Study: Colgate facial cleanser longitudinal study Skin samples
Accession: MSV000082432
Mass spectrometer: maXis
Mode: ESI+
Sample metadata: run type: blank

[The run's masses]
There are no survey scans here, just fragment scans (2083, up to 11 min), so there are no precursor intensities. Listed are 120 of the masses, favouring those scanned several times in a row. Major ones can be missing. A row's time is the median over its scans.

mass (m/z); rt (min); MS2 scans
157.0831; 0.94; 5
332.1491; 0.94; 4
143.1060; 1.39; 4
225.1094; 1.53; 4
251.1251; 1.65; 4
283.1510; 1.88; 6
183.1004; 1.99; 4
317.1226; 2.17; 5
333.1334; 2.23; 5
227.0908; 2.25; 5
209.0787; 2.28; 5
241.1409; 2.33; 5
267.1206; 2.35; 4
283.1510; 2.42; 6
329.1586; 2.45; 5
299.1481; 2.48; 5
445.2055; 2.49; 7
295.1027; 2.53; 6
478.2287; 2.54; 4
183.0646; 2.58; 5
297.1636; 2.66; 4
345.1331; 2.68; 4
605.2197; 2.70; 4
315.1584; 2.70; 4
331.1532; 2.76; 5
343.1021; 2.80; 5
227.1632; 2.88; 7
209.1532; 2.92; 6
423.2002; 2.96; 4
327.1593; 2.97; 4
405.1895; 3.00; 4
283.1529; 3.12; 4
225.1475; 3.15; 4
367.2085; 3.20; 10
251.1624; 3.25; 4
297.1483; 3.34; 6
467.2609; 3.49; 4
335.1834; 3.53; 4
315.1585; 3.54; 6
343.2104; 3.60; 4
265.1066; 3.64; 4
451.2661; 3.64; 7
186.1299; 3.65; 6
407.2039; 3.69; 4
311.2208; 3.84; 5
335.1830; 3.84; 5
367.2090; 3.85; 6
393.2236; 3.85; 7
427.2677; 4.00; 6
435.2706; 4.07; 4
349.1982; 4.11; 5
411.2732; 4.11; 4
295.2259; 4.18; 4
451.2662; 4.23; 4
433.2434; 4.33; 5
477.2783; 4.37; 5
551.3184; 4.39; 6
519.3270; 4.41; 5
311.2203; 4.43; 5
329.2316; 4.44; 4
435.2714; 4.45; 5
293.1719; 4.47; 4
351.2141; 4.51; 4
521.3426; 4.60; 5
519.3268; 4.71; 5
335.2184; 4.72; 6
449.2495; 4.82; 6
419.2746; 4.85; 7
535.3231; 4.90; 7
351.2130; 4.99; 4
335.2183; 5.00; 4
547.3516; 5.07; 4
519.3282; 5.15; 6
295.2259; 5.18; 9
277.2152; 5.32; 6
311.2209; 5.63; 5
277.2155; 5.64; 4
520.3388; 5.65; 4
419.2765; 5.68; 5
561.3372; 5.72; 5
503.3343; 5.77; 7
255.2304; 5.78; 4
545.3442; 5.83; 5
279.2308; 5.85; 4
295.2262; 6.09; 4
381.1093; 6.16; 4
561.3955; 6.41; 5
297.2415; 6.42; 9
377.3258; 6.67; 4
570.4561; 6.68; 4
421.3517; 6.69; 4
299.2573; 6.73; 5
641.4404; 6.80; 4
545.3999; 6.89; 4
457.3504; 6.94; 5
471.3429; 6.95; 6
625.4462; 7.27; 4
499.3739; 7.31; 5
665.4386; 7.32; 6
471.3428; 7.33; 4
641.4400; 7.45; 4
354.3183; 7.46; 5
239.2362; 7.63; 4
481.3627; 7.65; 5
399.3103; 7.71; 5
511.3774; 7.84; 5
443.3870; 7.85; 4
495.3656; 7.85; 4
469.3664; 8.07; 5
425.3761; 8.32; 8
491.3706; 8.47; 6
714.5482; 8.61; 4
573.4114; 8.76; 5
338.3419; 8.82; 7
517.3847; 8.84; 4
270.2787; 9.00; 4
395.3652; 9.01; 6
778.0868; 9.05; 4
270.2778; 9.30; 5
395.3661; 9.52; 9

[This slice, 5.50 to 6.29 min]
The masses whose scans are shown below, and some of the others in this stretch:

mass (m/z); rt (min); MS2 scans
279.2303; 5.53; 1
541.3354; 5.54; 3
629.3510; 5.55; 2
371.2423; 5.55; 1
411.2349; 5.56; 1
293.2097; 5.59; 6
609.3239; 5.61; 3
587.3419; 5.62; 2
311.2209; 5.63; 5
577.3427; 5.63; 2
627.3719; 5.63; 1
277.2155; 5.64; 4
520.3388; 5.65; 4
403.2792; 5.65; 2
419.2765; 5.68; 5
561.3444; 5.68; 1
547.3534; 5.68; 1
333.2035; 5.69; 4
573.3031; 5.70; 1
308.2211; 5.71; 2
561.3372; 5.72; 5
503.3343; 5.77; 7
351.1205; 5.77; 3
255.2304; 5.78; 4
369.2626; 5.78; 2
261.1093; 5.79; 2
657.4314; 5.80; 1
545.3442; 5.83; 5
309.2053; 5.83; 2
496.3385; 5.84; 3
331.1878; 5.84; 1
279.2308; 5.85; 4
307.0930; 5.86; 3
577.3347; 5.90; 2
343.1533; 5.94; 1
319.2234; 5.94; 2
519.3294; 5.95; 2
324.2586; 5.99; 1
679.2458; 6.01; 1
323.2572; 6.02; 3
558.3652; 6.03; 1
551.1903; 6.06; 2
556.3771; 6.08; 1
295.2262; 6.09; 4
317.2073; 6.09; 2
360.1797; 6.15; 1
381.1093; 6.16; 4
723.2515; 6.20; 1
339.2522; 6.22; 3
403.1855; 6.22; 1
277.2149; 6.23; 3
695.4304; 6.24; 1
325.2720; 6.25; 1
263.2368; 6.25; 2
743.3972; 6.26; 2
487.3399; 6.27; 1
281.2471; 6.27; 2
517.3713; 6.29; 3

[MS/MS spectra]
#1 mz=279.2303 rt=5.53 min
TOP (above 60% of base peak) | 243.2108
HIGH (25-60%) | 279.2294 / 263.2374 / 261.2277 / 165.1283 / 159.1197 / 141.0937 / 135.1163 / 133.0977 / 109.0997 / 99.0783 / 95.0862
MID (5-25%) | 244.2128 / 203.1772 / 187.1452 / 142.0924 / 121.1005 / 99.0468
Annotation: Ion formula probably C18H31O2+. Much of the strong signal is not assigned to this ion.

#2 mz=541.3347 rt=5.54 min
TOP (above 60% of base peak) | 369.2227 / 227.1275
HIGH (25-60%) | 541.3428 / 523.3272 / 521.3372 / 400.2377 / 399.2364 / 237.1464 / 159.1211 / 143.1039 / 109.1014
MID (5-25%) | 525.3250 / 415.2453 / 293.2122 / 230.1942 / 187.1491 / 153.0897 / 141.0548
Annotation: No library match. No formula scored well. Mass differences fit H2O to 523.3272. By mass alone: 109.1014 C8H13+.

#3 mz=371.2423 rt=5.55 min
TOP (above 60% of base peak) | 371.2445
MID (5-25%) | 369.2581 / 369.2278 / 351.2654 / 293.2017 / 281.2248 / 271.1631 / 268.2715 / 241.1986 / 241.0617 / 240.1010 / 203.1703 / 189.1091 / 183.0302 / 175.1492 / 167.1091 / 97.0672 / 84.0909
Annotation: Ion formula probably C20H35O6+.

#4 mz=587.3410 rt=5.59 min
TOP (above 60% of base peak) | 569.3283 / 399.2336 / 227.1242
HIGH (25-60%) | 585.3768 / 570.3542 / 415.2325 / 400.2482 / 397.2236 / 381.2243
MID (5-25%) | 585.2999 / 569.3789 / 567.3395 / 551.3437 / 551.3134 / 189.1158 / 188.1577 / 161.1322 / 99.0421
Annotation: Ion formula probably C30H51O11+. Much of the strong signal is not assigned to this ion.

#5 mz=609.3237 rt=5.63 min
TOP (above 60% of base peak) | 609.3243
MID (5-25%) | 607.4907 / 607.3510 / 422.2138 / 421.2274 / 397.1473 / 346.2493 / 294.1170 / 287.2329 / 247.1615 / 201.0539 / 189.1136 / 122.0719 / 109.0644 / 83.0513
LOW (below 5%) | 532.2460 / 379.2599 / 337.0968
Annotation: Ion formula probably C30H50NaO11+. Another ion of the same compound would help confirm this.

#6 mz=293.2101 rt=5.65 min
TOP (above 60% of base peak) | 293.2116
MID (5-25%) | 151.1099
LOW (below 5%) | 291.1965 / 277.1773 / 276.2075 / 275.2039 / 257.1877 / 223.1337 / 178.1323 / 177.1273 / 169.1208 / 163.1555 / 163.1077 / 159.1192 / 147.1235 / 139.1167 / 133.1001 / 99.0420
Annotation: Ion C18H29O3+, likely [M+H]+ of C18H28O3; structure open.

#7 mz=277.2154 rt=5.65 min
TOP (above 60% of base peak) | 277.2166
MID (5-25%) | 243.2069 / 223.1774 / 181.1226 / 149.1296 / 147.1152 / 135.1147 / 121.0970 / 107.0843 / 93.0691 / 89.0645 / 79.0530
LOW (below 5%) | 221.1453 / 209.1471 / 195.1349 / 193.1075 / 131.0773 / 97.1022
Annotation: Ion formula probably C18H29O2+.

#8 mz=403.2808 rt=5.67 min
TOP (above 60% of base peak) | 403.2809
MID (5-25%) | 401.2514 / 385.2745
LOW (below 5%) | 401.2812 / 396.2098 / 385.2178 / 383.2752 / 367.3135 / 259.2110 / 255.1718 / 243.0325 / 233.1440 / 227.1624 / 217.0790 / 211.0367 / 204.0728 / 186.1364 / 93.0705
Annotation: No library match. No formula scored well. Mass differences fit HF to 383.2752. By mass alone: 93.0705 C7H9+.

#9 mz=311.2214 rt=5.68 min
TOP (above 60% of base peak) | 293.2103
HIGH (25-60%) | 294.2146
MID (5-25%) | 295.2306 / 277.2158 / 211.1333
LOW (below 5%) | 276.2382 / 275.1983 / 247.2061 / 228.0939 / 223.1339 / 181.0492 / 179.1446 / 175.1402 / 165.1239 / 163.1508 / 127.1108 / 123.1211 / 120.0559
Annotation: Ion C18H31O4+, likely [M+H]+ of C18H30O4; structure open. Estimated probability 0.87.
Peak assignments: m/z 211.1333 C12H19O3+; m/z 275.1983 C18H27O2+ (2 H2O lost); m/z 293.2103 C18H29O3+ (H2O lost)

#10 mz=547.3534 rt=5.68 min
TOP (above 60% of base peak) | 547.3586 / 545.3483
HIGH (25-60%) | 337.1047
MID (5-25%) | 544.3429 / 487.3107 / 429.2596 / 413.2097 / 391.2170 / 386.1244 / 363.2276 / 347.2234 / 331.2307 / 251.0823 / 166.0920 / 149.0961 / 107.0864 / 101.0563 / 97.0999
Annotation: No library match. No formula scored well. By mass alone: 107.0864 C8H11+, 97.0999 C7H13+.

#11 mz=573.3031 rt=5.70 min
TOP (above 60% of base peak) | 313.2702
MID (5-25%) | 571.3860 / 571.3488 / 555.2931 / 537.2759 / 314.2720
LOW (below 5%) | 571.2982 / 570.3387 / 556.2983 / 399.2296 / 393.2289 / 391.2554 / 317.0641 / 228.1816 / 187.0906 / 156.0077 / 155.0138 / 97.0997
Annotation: Ion formula probably C25H50O12P+. A better scan would help confirm this. Much of the strong signal is not assigned to this ion.

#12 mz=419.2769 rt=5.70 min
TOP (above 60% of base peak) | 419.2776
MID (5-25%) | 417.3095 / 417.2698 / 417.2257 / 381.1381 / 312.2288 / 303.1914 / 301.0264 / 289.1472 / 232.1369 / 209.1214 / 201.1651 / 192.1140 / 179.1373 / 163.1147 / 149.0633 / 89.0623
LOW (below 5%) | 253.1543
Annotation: Ion formula probably C25H39O5+. A better scan would help confirm this.

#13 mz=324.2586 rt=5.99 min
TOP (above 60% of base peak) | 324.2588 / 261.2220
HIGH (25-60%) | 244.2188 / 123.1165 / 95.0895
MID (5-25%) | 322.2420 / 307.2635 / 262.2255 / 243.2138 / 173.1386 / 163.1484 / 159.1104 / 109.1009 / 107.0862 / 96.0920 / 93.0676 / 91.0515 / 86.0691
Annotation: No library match. No formula scored well. By mass alone: 123.1165 C9H15+, 109.1009 C8H13+, 107.0862 C8H11+.

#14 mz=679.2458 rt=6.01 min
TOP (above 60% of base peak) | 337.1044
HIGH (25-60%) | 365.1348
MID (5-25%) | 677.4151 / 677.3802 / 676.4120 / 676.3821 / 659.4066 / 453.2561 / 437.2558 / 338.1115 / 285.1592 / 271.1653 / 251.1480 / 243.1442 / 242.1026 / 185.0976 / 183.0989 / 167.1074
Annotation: Ion formula probably C35H35N8O5S+. Estimated probability 0.57.
Peak assignments: m/z 183.0989 C6H11N6O+; m/z 243.1442 C10H19N4O3+; m/z 338.1115 C18H16N3O4+
Ranked candidates for C35H34N8O5S [M+H]+: 0.20 [C-]#[N+]C(=Cc1cc2c(s1)-c1ccc(N(C)CCOC(=O)NCc3ccc(COc4nc(N)nc5nc[nH]c45)cc3)cc1C2(C)C)C(=O)OC; 0.06 COC(=O)C(C#N)=Cc1cc2c(s1)-c1ccc(N(C)CCOC(=O)NCc3ccc(COc4nc(N)nc5nc[nH]c45)cc3)cc1C2(C)C; 0.74 other

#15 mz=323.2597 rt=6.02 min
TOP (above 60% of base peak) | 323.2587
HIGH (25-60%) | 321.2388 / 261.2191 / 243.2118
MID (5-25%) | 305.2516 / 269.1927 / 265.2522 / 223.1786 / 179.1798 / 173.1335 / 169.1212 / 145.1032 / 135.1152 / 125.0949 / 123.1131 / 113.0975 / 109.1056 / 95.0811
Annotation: Ion formula probably C20H35O3+.

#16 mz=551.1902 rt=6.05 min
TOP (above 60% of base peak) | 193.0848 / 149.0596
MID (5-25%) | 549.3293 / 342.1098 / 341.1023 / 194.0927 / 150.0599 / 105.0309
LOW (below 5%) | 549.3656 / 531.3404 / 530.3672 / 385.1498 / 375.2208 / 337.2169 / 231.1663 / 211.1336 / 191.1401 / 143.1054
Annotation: Ion C30H31O10+, likely [M+H]+ of C30H30O10; structure open. Estimated probability 0.93. Likely class: Benzene and substituted derivatives.
Peak assignments: m/z 143.1054 C8H15O2+; m/z 149.0596 C9H9O2+; m/z 193.0848 C11H13O3+; m/z 341.1023 C19H17O6+; m/z 385.1498 C18H25O9+
Ranked candidates for C30H30O10 [M+H]+: 0.22 O=C(OCCOCCOC(=O)c1ccccc1C(=O)OCCOCCOC(=O)c1ccccc1)c1ccccc1 (in silico); 0.78 other

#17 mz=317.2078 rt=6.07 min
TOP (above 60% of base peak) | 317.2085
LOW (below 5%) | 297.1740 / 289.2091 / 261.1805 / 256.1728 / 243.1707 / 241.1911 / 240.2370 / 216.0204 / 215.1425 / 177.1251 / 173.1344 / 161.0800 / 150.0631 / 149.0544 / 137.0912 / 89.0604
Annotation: Ion formula probably C20H29O3+. A better scan would help confirm this.

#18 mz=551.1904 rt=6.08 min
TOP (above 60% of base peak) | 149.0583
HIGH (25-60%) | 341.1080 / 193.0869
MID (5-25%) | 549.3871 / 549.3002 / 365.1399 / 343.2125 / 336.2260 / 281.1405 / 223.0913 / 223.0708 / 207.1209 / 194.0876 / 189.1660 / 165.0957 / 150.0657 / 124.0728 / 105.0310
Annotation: Ion C30H31O10+, likely [M+H]+ of C30H30O10; structure open. Estimated probability 0.92. Likely class: Benzene and substituted derivatives. A better scan would help confirm this.
Peak assignments: m/z 149.0583 C9H9O2+; m/z 193.0869 C11H13O3+; m/z 207.1209 C9H19O5+; m/z 365.1399 C22H21O5+
Ranked candidates for C30H30O10 [M+H]+: 0.19 O=C(OCCOCCOC(=O)c1ccccc1C(=O)OCCOCCOC(=O)c1ccccc1)c1ccccc1 (in silico); 0.81 other

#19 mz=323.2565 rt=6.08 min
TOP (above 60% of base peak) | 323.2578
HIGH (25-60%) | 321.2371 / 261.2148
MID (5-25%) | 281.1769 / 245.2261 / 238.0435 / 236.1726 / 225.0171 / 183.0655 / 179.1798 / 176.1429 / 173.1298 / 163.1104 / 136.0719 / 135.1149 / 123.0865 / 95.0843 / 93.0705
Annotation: Composition C20H35O3+; not identified further. A better scan would help confirm this.

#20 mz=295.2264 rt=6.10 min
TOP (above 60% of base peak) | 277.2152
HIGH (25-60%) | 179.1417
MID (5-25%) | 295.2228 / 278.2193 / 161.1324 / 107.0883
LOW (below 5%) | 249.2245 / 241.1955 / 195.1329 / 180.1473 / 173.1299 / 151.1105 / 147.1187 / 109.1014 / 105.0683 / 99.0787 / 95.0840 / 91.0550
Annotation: Tentative: FA 18:3;O (C18H30O3, [M+H]+).
Peak assignments: m/z 91.0550 C7H7+; m/z 109.1014 C8H13+; m/z 151.1105 C10H15O+; m/z 161.1324 C12H17+; m/z 179.1417 C12H19O+; m/z 241.1955 C18H25+ (3 H2O lost); m/z 277.2152 C18H29O2+ (H2O lost); m/z 295.2228 C18H31O3+ precursor

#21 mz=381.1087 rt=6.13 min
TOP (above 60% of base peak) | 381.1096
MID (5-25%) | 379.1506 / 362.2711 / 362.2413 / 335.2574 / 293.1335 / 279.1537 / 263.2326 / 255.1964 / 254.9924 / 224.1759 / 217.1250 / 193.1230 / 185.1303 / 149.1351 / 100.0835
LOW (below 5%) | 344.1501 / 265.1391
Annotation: Ion formula probably C20H22KO5+. Another ion of the same compound would help confirm this.

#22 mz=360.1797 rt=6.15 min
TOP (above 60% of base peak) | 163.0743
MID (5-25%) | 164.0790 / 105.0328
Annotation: Tentatively Di(propylene glycol) dibenzoate, CC(COCC(C)OC(=O)c1ccccc1)OC(=O)c1ccccc1 (C20H22O5, [M+NH4]+). Estimated probability 0.63. Likely class: Benzene and substituted derivatives.
Peak assignments: m/z 105.0328 C7H5O+; m/z 163.0743 C10H11O2+
Ranked candidates for C20H22O5 [M+NH4]+: 0.63 Di(propylene glycol) dibenzoate, CC(COCC(C)OC(=O)c1ccccc1)OC(=O)c1ccccc1; 0.14 2-(2-benzoyloxypropoxy)propyl benzoate, CC(COC(=O)c1ccccc1)OCC(C)OC(=O)c1ccccc1; 0.06 2-(1-benzoyloxypropan-2-yloxy)propyl benzoate, CC(COC(=O)c1ccccc1)OC(C)COC(=O)c1ccccc1; 0.04 3-(3-benzoyloxypropoxy)propyl benzoate, O=C(OCCCOCCCOC(=O)c1ccccc1)c1ccccc1; 0.13 other

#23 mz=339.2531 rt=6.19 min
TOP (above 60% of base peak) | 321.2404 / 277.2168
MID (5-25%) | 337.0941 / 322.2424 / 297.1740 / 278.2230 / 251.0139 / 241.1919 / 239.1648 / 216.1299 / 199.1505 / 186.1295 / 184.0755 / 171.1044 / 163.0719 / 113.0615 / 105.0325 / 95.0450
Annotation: Ion C20H35O4+, likely [M+H]+ of C20H34O4; structure open. Estimated probability 0.78.
Peak assignments: m/z 105.0325 C7H5O+; m/z 239.1648 C14H23O3+; m/z 277.2168 C18H29O2+ (C2H6O2 lost); m/z 321.2404 C20H33O3+ (H2O lost)
Ranked candidates for C20H34O4 [M+H]+: 0.04 CCCCCCCCC(C)(O)CCc1oc(OC)c(C)c(=O)c1C; 0.03 3-(1-hydroxybutylidene)-6-undecyloxane-2,4-dione, CCCCCCCCCCCC1CC(=O)C(=C(O)CCC)C(=O)O1; 0.03 3-(1-hydroxydodecylidene)-6-propyloxane-2,4-dione, CCCCCCCCCCCC(O)=C1C(=O)CC(CCC)OC1=O; 0.90 other

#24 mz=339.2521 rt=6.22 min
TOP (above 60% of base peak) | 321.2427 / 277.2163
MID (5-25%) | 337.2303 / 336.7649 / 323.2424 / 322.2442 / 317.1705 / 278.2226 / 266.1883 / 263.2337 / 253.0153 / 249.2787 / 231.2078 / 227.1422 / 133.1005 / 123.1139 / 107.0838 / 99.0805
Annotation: Composition C20H35O4+; not identified further. Estimated probability 0.99.
Peak assignments: m/z 99.0805 C6H11O+; m/z 133.1005 C10H13+; m/z 277.2163 C18H29O2+ (C2H6O2 lost); m/z 321.2427 C20H33O3+ (H2O lost)

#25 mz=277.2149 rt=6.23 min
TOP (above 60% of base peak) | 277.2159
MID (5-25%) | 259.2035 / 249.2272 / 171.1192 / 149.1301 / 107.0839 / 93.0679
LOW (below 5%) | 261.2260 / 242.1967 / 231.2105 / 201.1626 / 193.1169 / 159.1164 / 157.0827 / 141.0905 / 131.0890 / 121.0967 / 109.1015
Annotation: Composition C18H29O2+; not identified further.

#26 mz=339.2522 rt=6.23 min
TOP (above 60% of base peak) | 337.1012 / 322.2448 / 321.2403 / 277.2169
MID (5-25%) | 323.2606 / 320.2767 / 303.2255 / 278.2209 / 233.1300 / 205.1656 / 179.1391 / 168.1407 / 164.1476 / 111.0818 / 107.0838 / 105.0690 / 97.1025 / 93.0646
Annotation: Ion C20H35O4+, likely [M+H]+ of C20H34O4; structure open.

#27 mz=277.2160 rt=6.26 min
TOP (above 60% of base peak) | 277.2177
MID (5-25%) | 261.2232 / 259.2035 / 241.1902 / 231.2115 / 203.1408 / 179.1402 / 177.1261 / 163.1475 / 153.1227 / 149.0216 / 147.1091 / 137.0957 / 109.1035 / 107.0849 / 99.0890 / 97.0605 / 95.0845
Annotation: Composition C18H29O2+; not identified further.

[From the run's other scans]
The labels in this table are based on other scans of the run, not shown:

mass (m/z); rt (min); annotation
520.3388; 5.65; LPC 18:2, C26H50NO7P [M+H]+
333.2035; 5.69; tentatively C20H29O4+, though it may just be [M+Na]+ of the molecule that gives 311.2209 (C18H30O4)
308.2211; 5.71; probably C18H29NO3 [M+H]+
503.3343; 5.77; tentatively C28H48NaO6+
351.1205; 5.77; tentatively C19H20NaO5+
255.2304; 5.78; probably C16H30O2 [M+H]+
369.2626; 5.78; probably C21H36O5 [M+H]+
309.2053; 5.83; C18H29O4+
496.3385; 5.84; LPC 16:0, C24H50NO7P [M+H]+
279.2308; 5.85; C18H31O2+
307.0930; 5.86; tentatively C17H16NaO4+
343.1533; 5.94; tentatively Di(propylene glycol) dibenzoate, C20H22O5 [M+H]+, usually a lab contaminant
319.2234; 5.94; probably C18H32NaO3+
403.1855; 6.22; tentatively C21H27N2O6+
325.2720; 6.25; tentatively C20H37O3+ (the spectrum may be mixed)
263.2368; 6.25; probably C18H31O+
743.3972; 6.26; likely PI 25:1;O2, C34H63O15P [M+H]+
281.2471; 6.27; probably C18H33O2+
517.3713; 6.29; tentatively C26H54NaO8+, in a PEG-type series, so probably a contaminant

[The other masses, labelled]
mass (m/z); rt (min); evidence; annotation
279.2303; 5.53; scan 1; tentatively C18H31O2+ (the spectrum may be mixed)
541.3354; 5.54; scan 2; unknown
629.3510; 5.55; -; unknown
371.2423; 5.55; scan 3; tentatively C20H35O6+
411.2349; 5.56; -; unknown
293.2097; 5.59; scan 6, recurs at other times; probably C18H28O3 [M+H]+ (perhaps background, or a peak's tail)
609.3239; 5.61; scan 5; tentatively C30H50NaO11+
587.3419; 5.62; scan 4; tentatively C30H51O11+ (the spectrum may be mixed)
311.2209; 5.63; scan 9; probably C18H30O4 [M+H]+
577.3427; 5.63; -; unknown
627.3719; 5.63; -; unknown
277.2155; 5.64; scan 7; tentatively C18H29O2+
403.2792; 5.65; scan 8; unknown
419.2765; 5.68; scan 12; tentatively C25H39O5+
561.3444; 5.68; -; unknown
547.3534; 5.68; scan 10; unknown
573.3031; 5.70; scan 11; tentatively C25H50O12P+ (the spectrum may be mixed)
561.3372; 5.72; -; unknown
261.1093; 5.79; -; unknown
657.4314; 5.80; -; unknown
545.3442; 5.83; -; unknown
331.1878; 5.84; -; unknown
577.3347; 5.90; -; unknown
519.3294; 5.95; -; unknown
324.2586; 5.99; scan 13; unknown
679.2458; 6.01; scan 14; tentatively C35H35N8O5S+
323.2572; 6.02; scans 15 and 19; tentatively C20H35O3+
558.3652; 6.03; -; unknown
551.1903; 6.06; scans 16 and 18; probably C30H30O10 [M+H]+
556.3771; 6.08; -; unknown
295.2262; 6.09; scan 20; tentatively FA 18:3;O or an isomer, C18H30O3 [M+H]+
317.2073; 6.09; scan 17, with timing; tentatively C20H29O3+, though it may just be [M+Na]+ of the molecule that gives 295.2262 (tentatively FA 18:3;O or an isomer)
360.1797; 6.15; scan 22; tentatively Di(propylene glycol) dibenzoate, C20H22O5 [M+NH4]+, usually a lab contaminant
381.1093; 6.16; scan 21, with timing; probably [M+K]+ of the molecule that gives 360.1797 (tentatively Di(propylene glycol) dibenzoate), usually a lab contaminant
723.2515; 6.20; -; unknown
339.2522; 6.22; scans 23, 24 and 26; probably C20H34O4 [M+H]+
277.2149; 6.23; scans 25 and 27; probably C18H29O2+
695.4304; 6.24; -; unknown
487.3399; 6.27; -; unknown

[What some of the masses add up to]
- At 6.15 min, 2 masses probably come from one molecule, tentatively Di(propylene glycol) dibenzoate (C20H22O5), usually a lab contaminant: 360.1797 [M+NH4]+ and 381.1093 [M+K]+.